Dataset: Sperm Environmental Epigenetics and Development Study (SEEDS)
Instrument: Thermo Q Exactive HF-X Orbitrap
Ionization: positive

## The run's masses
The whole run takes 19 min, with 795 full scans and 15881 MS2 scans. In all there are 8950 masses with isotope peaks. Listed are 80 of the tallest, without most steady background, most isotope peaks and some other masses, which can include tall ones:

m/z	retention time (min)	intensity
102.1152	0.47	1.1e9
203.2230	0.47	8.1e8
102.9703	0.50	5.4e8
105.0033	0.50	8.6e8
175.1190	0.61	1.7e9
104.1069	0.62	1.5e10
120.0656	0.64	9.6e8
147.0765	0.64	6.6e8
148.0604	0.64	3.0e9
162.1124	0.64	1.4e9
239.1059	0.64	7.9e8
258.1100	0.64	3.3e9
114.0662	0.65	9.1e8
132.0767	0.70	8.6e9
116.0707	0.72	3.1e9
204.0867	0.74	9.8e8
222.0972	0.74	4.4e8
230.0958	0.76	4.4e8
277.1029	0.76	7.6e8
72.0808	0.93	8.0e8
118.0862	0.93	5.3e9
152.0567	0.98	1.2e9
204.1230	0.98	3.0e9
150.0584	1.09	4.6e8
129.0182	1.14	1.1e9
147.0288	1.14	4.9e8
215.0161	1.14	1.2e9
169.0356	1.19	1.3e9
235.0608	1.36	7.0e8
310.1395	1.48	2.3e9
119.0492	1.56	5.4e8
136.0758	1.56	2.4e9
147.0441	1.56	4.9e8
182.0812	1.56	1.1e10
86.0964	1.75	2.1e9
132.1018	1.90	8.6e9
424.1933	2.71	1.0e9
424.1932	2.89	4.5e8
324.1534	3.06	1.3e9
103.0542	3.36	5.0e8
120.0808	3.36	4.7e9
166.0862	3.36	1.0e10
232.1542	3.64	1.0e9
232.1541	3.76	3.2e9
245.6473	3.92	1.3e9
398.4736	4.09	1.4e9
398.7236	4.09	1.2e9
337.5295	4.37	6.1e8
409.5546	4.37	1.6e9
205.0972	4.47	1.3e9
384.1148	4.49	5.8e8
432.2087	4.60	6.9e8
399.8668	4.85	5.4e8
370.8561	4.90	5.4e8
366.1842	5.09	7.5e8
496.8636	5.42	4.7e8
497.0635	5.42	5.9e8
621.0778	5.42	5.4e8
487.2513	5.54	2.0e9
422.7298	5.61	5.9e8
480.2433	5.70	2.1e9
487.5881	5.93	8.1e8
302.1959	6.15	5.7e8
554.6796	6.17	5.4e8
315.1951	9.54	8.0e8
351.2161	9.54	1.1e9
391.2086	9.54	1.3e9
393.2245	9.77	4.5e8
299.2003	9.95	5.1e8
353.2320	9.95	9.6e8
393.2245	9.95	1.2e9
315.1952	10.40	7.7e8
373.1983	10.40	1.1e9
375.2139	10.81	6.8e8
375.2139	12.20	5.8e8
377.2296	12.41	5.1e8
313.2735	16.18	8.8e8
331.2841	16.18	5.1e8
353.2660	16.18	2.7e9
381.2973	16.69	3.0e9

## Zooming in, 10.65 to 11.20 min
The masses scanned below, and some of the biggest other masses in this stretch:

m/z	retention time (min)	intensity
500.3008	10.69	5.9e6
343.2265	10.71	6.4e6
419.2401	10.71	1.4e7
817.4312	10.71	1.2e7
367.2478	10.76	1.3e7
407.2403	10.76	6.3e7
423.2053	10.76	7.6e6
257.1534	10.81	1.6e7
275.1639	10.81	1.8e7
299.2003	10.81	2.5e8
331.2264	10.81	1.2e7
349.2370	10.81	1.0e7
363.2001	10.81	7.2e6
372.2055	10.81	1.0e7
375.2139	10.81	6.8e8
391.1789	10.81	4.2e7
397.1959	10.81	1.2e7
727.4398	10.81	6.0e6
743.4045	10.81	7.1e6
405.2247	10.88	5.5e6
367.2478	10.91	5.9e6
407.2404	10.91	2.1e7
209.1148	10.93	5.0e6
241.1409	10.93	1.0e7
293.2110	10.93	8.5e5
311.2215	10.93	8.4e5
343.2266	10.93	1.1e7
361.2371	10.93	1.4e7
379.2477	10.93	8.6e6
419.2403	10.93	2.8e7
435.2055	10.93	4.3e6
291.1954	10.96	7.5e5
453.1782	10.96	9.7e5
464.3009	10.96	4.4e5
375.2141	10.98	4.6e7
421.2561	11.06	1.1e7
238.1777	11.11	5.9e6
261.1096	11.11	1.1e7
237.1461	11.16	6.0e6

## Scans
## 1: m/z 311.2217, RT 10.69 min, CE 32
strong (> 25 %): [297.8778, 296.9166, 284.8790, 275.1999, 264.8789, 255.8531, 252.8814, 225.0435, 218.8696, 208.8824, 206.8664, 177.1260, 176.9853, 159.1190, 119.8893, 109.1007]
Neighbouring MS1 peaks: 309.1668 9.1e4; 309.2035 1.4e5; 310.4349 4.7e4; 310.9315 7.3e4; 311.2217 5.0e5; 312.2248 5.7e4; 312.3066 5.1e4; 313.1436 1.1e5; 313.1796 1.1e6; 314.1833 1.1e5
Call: Composition C18H31O4+; not identified further. A better scan would help confirm this. Some main peaks are unassigned, so the spectrum may be mixed.

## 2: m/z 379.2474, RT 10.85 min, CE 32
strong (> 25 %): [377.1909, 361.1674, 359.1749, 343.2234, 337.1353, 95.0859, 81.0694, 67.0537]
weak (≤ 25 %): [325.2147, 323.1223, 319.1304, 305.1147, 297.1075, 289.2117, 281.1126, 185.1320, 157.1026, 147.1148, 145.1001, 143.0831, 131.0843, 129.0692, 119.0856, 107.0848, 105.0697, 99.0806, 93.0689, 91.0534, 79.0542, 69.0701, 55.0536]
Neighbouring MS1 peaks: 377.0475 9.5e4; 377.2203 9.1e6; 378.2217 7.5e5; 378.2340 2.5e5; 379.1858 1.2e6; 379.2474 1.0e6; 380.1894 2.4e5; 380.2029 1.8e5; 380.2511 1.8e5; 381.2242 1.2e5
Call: Composition C22H35O5+; not identified further. A better scan would help confirm this. The spectrum may be mixed.

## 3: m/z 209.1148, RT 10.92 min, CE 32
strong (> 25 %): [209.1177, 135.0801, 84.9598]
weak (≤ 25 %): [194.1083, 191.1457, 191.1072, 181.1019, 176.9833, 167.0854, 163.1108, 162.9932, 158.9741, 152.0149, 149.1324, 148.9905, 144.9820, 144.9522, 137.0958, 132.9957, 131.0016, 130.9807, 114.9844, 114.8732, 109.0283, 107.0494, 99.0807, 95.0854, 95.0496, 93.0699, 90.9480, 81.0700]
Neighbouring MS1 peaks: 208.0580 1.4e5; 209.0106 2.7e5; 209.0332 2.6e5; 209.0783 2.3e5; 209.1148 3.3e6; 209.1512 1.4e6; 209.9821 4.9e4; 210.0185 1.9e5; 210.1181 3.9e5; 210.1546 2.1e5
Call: Low-mass fragments fit 137.0958 C9H13O+, 135.0801 C9H11O+, 99.0807 C6H11O+, 95.0854 C7H11+, 81.0700 C6H9+.

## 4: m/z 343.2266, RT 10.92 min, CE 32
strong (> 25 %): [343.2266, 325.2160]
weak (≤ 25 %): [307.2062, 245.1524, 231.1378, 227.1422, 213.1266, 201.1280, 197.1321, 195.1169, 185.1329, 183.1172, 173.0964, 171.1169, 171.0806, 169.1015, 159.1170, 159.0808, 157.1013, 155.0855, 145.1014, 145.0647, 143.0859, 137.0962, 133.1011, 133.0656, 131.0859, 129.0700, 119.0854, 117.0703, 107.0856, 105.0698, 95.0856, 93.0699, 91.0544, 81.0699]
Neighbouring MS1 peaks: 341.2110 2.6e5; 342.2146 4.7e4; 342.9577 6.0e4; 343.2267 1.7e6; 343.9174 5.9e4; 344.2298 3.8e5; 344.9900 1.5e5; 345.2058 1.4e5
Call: Comes out with scan 2, and the two masses fit one molecule, C22H34O5, as [M+H]+ there and [M+H-2H2O]+ here. That would make the ion C22H31O3+.
Assigned peaks: 343.2266: C22H31O3+ precursor; 325.2160: C22H29O2+ loss of H2O; 307.2062: C22H27O+ loss of 2 H2O; 231.1378: C15H19O2+ loss of C7H12O; 213.1266: C15H17O+ loss of C7H14O2; 201.1280: C14H17O+ loss of C8H14O2; 197.1321: C15H17+ loss of C7H14O3; 195.1169: C15H15+ loss of C7H16O3; 185.1329: C14H17+ loss of C8H14O3; 183.1172: C14H15+ loss of C8H16O3; 173.0964: C12H13O+ loss of C10H18O2; 171.1169: C13H15+ loss of C9H16O3; 171.0806: C12H11O+ loss of C10H20O2; 169.1015: C13H13+ loss of C9H18O3; 159.1170: C12H15+ loss of C10H16O3; 159.0808: C11H11O+ loss of C11H20O2; 157.1013: C12H13+ loss of C10H18O3; 155.0855: C12H11+ loss of C10H20O3; 145.1014: C11H13+ loss of C11H18O3; 145.0647: C10H9O+ loss of C12H22O2; 143.0859: C11H11+; 137.0962: C9H13O+; 133.1011: C10H13+; 133.0656: C9H9O+; 131.0859: C10H11+; 129.0700: C10H9+; 119.0854: C9H11+; 117.0703: C9H9+; 107.0856: C8H11+; 105.0698: C8H9+; 95.0856: C7H11+; 93.0699: C7H9+; 91.0544: C7H7+; 81.0699: C6H9+

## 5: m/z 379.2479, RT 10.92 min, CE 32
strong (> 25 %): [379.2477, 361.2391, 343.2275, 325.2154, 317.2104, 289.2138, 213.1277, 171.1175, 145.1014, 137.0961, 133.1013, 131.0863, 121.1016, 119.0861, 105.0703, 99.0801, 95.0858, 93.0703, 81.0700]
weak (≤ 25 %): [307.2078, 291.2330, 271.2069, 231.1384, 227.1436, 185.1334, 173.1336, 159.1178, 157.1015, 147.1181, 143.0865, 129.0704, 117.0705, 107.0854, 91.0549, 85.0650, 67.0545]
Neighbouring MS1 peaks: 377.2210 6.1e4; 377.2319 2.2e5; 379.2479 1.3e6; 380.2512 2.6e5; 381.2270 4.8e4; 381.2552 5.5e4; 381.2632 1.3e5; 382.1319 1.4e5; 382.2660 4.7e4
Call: Composition C22H35O5+; not identified further.
Assigned peaks: 379.2477: C22H35O5+ precursor; 343.2275: C22H31O3+ loss of 2 H2O; 325.2154: C22H29O2+ loss of 3 H2O; 317.2104: C20H29O3+ loss of C2H6O2; 291.2330: C19H31O2+ loss of C3H4O3; 231.1384: C15H19O2+ loss of C7H16O3; 185.1334: C14H17+ loss of C8H18O5; 171.1175: C13H15+; 159.1178: C12H15+; 157.1015: C12H13+; 145.1014: C11H13+; 143.0865: C11H11+; 137.0961: C9H13O+; 133.1013: C10H13+; 131.0863: C10H11+; 129.0704: C10H9+; 121.1016: C9H13+; 119.0861: C9H11+; 117.0705: C9H9+; 107.0854: C8H11+; 105.0703: C8H9+; 99.0801: C6H11O+; 95.0858: C7H11+; 93.0703: C7H9+; 91.0549: C7H7+; 85.0650: C5H9O+; 81.0700: C6H9+; 67.0545: C5H7+

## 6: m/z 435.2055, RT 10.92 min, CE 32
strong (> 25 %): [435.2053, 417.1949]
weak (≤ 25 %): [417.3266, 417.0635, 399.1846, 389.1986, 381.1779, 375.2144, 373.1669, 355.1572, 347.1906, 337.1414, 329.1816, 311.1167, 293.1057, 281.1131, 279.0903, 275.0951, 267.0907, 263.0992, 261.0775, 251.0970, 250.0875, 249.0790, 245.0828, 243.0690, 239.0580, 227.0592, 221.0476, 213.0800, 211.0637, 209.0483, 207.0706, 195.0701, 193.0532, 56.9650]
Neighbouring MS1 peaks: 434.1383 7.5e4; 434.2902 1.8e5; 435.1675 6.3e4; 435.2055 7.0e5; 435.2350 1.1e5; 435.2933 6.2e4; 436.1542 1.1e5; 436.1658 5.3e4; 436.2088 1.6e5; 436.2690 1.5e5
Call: Precursor loses H2O to 417.1949, 2 H2O to 399.1846.

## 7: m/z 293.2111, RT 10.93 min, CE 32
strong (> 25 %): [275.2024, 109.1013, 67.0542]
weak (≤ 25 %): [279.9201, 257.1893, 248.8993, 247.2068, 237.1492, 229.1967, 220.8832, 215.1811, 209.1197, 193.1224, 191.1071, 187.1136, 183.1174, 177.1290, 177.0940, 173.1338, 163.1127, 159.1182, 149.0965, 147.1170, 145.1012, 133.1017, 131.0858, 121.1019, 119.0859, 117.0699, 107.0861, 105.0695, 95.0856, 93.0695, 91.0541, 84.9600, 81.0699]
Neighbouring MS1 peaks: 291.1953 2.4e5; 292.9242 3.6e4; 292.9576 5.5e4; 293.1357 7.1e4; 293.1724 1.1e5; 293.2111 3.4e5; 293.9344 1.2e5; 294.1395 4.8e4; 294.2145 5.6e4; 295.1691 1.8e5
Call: Low-mass fragments fit 149.0965 C10H13O+, 147.1170 C11H15+, 145.1012 C11H13+, 133.1017 C10H13+, 131.0858 C10H11+, 121.1019 C9H13+, 119.0859 C9H11+, 117.0699 C9H9+, 109.1013 C8H13+, 107.0861 C8H11+, 105.0695 C8H9+, 95.0856 C7H11+, 93.0695 C7H9+, 91.0541 C7H7+, 81.0699 C6H9+, 67.0542 C5H7+. The spectrum may be mixed.

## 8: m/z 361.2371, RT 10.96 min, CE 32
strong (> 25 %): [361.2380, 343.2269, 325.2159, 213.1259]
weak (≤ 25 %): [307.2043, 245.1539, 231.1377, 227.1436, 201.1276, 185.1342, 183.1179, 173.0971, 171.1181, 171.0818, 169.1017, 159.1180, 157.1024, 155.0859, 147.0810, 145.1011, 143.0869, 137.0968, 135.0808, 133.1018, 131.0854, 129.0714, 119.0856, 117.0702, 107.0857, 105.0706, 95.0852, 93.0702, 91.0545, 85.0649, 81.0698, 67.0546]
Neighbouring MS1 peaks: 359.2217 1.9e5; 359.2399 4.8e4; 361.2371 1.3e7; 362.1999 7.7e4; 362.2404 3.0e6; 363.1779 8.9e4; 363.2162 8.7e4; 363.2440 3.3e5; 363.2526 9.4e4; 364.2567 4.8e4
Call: Comes out with scan 2, and together they fit one molecule, C22H34O5, as [M+H]+ there and [M+H-H2O]+ here. That would make the ion C22H33O4+.
Assigned peaks: 361.2380: C22H33O4+ precursor; 343.2269: C22H31O3+ loss of H2O; 325.2159: C22H29O2+ loss of 2 H2O; 245.1539: C16H21O2+ loss of C6H12O2; 231.1377: C15H19O2+ loss of C7H14O2; 227.1436: C16H19O+ loss of C6H14O3; 201.1276: C14H17O+ loss of C8H16O3; 183.1179: C14H15+ loss of C8H18O4; 173.0971: C12H13O+ loss of C10H20O3; 169.1017: C13H13+ loss of C9H20O4; 155.0859: C12H11+; 147.0810: C10H11O+; 145.1011: C11H13+; 137.0968: C9H13O+; 135.0808: C9H11O+; 133.1018: C10H13+; 131.0854: C10H11+; 119.0856: C9H11+; 117.0702: C9H9+; 107.0857: C8H11+; 105.0706: C8H9+; 95.0852: C7H11+; 93.0702: C7H9+; 91.0545: C7H7+; 85.0649: C5H9O+; 81.0698: C6H9+; 67.0546: C5H7+

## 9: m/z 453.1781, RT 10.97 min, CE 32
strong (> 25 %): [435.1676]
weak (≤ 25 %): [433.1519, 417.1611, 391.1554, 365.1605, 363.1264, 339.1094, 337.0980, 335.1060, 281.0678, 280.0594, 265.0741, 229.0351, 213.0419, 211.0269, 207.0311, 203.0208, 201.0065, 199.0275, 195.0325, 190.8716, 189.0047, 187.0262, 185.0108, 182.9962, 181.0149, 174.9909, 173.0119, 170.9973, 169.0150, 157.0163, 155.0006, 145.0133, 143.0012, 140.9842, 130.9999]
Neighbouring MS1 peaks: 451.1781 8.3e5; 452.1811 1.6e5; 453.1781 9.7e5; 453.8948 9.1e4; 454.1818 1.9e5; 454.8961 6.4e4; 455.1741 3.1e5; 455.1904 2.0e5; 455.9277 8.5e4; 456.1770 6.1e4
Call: Precursor loses H2O to 435.1676. Low-mass fragments fit 145.0133 C5H5O5+.

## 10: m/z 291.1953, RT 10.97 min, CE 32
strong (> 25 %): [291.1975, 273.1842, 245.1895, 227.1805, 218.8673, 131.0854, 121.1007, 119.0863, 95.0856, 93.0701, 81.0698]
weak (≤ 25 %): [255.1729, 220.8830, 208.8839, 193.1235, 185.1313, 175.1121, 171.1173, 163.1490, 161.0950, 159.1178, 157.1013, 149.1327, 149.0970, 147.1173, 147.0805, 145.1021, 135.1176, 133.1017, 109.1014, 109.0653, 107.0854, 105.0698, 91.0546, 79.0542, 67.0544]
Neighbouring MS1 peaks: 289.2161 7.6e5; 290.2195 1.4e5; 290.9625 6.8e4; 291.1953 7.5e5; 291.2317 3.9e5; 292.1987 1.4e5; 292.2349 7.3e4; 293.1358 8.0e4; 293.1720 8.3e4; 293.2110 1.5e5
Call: Precursor loses H2O to 273.1842, CH2O2 to 245.1895, CH2O2 + H2O to 227.1805. Low-mass fragments fit 171.1173 C13H15+, 157.1013 C12H13+, 149.1327 C11H17+, 147.1173 C11H15+, 133.1017 C10H13+, 131.0854 C10H11+, 121.1007 C9H13+, 109.1014 C8H13+, 109.0653 C7H9O+, 107.0854 C8H11+, 105.0698 C8H9+, 95.0856 C7H11+, 93.0701 C7H9+, 91.0546 C7H7+, 81.0698 C6H9+, 79.0542 C6H7+, 67.0544 C5H7+. Often a marker: 91.0546 (benzyl or tropylium); isomers are possible.

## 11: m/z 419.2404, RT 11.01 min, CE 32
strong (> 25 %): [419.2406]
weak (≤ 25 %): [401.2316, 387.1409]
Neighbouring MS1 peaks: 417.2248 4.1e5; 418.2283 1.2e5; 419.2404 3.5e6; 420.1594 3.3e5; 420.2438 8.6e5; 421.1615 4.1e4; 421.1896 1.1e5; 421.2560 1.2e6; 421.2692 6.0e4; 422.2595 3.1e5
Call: Best ion formula, uncertain: C22H36NaO6+.

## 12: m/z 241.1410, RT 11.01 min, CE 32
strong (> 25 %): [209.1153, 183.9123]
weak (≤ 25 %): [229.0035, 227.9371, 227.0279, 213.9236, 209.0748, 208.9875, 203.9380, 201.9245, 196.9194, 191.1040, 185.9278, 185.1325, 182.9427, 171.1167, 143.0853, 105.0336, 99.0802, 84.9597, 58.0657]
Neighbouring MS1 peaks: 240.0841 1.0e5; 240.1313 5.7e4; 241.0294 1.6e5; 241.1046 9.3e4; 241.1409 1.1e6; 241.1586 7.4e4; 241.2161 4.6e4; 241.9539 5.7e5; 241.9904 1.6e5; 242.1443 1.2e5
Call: Precursor loses CH4O to 209.1153. Low-mass fragments fit 99.0802 C6H11O+, 58.0657 C3H8N+.

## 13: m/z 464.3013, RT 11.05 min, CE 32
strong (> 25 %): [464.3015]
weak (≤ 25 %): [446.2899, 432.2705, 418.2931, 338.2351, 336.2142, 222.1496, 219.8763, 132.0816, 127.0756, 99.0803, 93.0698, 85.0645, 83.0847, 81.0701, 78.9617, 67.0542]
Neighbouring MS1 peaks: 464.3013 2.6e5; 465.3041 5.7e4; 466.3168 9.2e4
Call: Best ion formula, uncertain: C26H42NO6+.
Assigned peaks: 464.3015: C26H42NO6+ precursor; 446.2899: C26H40NO5+ loss of H2O; 222.1496: C13H20NO2+; 132.0816: C9H10N+; 127.0756: C7H11O2+; 99.0803: C6H11O+; 93.0698: C7H9+; 85.0645: C5H9O+; 83.0847: C6H11+; 81.0701: C6H9+; 67.0542: C5H7+

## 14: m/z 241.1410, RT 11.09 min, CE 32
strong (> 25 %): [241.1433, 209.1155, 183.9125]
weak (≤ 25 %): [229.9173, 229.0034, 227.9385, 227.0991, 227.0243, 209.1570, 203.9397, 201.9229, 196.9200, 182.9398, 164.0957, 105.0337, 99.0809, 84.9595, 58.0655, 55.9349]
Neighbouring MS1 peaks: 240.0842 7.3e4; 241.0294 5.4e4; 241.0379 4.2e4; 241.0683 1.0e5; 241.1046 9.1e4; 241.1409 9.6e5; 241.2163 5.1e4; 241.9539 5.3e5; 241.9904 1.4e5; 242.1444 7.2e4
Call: Precursor loses CH4O to 209.1155. Low-mass fragments fit 58.0655 C3H8N+.

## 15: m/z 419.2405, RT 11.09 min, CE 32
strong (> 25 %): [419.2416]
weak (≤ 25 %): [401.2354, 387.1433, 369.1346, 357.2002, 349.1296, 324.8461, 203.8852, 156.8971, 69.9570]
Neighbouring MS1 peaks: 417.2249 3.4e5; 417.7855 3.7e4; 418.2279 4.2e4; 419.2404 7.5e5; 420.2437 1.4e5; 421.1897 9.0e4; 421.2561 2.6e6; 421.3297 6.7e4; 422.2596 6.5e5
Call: Composition C22H36NaO6+; not identified further. A better scan would help confirm this.

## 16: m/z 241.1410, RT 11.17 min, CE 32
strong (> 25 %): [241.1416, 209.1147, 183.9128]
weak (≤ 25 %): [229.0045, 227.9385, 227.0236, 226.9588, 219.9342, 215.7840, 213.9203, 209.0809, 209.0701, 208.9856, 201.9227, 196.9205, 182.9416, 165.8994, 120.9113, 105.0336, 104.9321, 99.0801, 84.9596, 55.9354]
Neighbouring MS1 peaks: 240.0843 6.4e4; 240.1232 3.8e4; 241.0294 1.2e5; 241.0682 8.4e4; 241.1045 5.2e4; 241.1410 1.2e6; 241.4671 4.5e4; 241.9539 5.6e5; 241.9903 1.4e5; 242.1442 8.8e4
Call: Precursor loses CH4O to 209.1147. Low-mass fragments fit 99.0801 C6H11O+.

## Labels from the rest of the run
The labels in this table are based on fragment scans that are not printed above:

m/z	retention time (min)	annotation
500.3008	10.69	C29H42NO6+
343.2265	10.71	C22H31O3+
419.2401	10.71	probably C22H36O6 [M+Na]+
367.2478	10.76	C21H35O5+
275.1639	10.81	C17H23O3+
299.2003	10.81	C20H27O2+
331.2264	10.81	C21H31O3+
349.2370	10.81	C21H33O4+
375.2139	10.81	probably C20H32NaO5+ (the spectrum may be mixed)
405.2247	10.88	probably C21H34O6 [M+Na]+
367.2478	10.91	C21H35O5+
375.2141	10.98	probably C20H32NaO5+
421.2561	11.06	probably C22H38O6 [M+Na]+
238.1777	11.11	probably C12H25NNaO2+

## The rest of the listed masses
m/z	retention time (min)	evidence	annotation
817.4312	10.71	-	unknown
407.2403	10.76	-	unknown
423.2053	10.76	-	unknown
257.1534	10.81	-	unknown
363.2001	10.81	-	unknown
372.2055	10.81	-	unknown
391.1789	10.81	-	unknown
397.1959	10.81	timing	probably [M+2Na-H]+ of the molecule that gives 375.2139 (C20H32O5)
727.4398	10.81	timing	probably [2M+Na]+ of the molecule that gives 375.2139 (C20H32O5)
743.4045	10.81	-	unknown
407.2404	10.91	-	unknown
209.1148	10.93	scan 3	unknown
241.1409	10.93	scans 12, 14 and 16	unknown
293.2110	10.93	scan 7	unknown
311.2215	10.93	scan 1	probably C18H31O4+ (the spectrum may be mixed)
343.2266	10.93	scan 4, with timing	probably [M+H-2H2O]+ of the molecule that gives 379.2477 (C22H34O5)
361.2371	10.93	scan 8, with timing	probably [M+H-H2O]+ of the molecule that gives 379.2477 (C22H34O5)
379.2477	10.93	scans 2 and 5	probably C22H35O5+ (the spectrum may be mixed), which with 361.2371 and 343.2266 fits [M+H]+ of C22H34O5
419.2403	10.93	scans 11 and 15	tentatively C22H36NaO6+
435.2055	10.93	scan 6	unknown
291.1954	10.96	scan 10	unknown
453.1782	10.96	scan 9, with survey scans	probably an isotope peak of 451.1780
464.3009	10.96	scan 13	tentatively C26H42NO6+
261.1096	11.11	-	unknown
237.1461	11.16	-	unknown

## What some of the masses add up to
- At 10.81 min, 3 masses probably come from one molecule, C20H32O5: 375.2139 [M+Na]+, 397.1959 [M+2Na-H]+ and 727.4398 [2M+Na]+.
- At 10.93 min, 3 masses probably come from one molecule, C22H34O5: 379.2477 [M+H]+, 361.2371 [M+H-H2O]+ and 343.2266 [M+H-2H2O]+.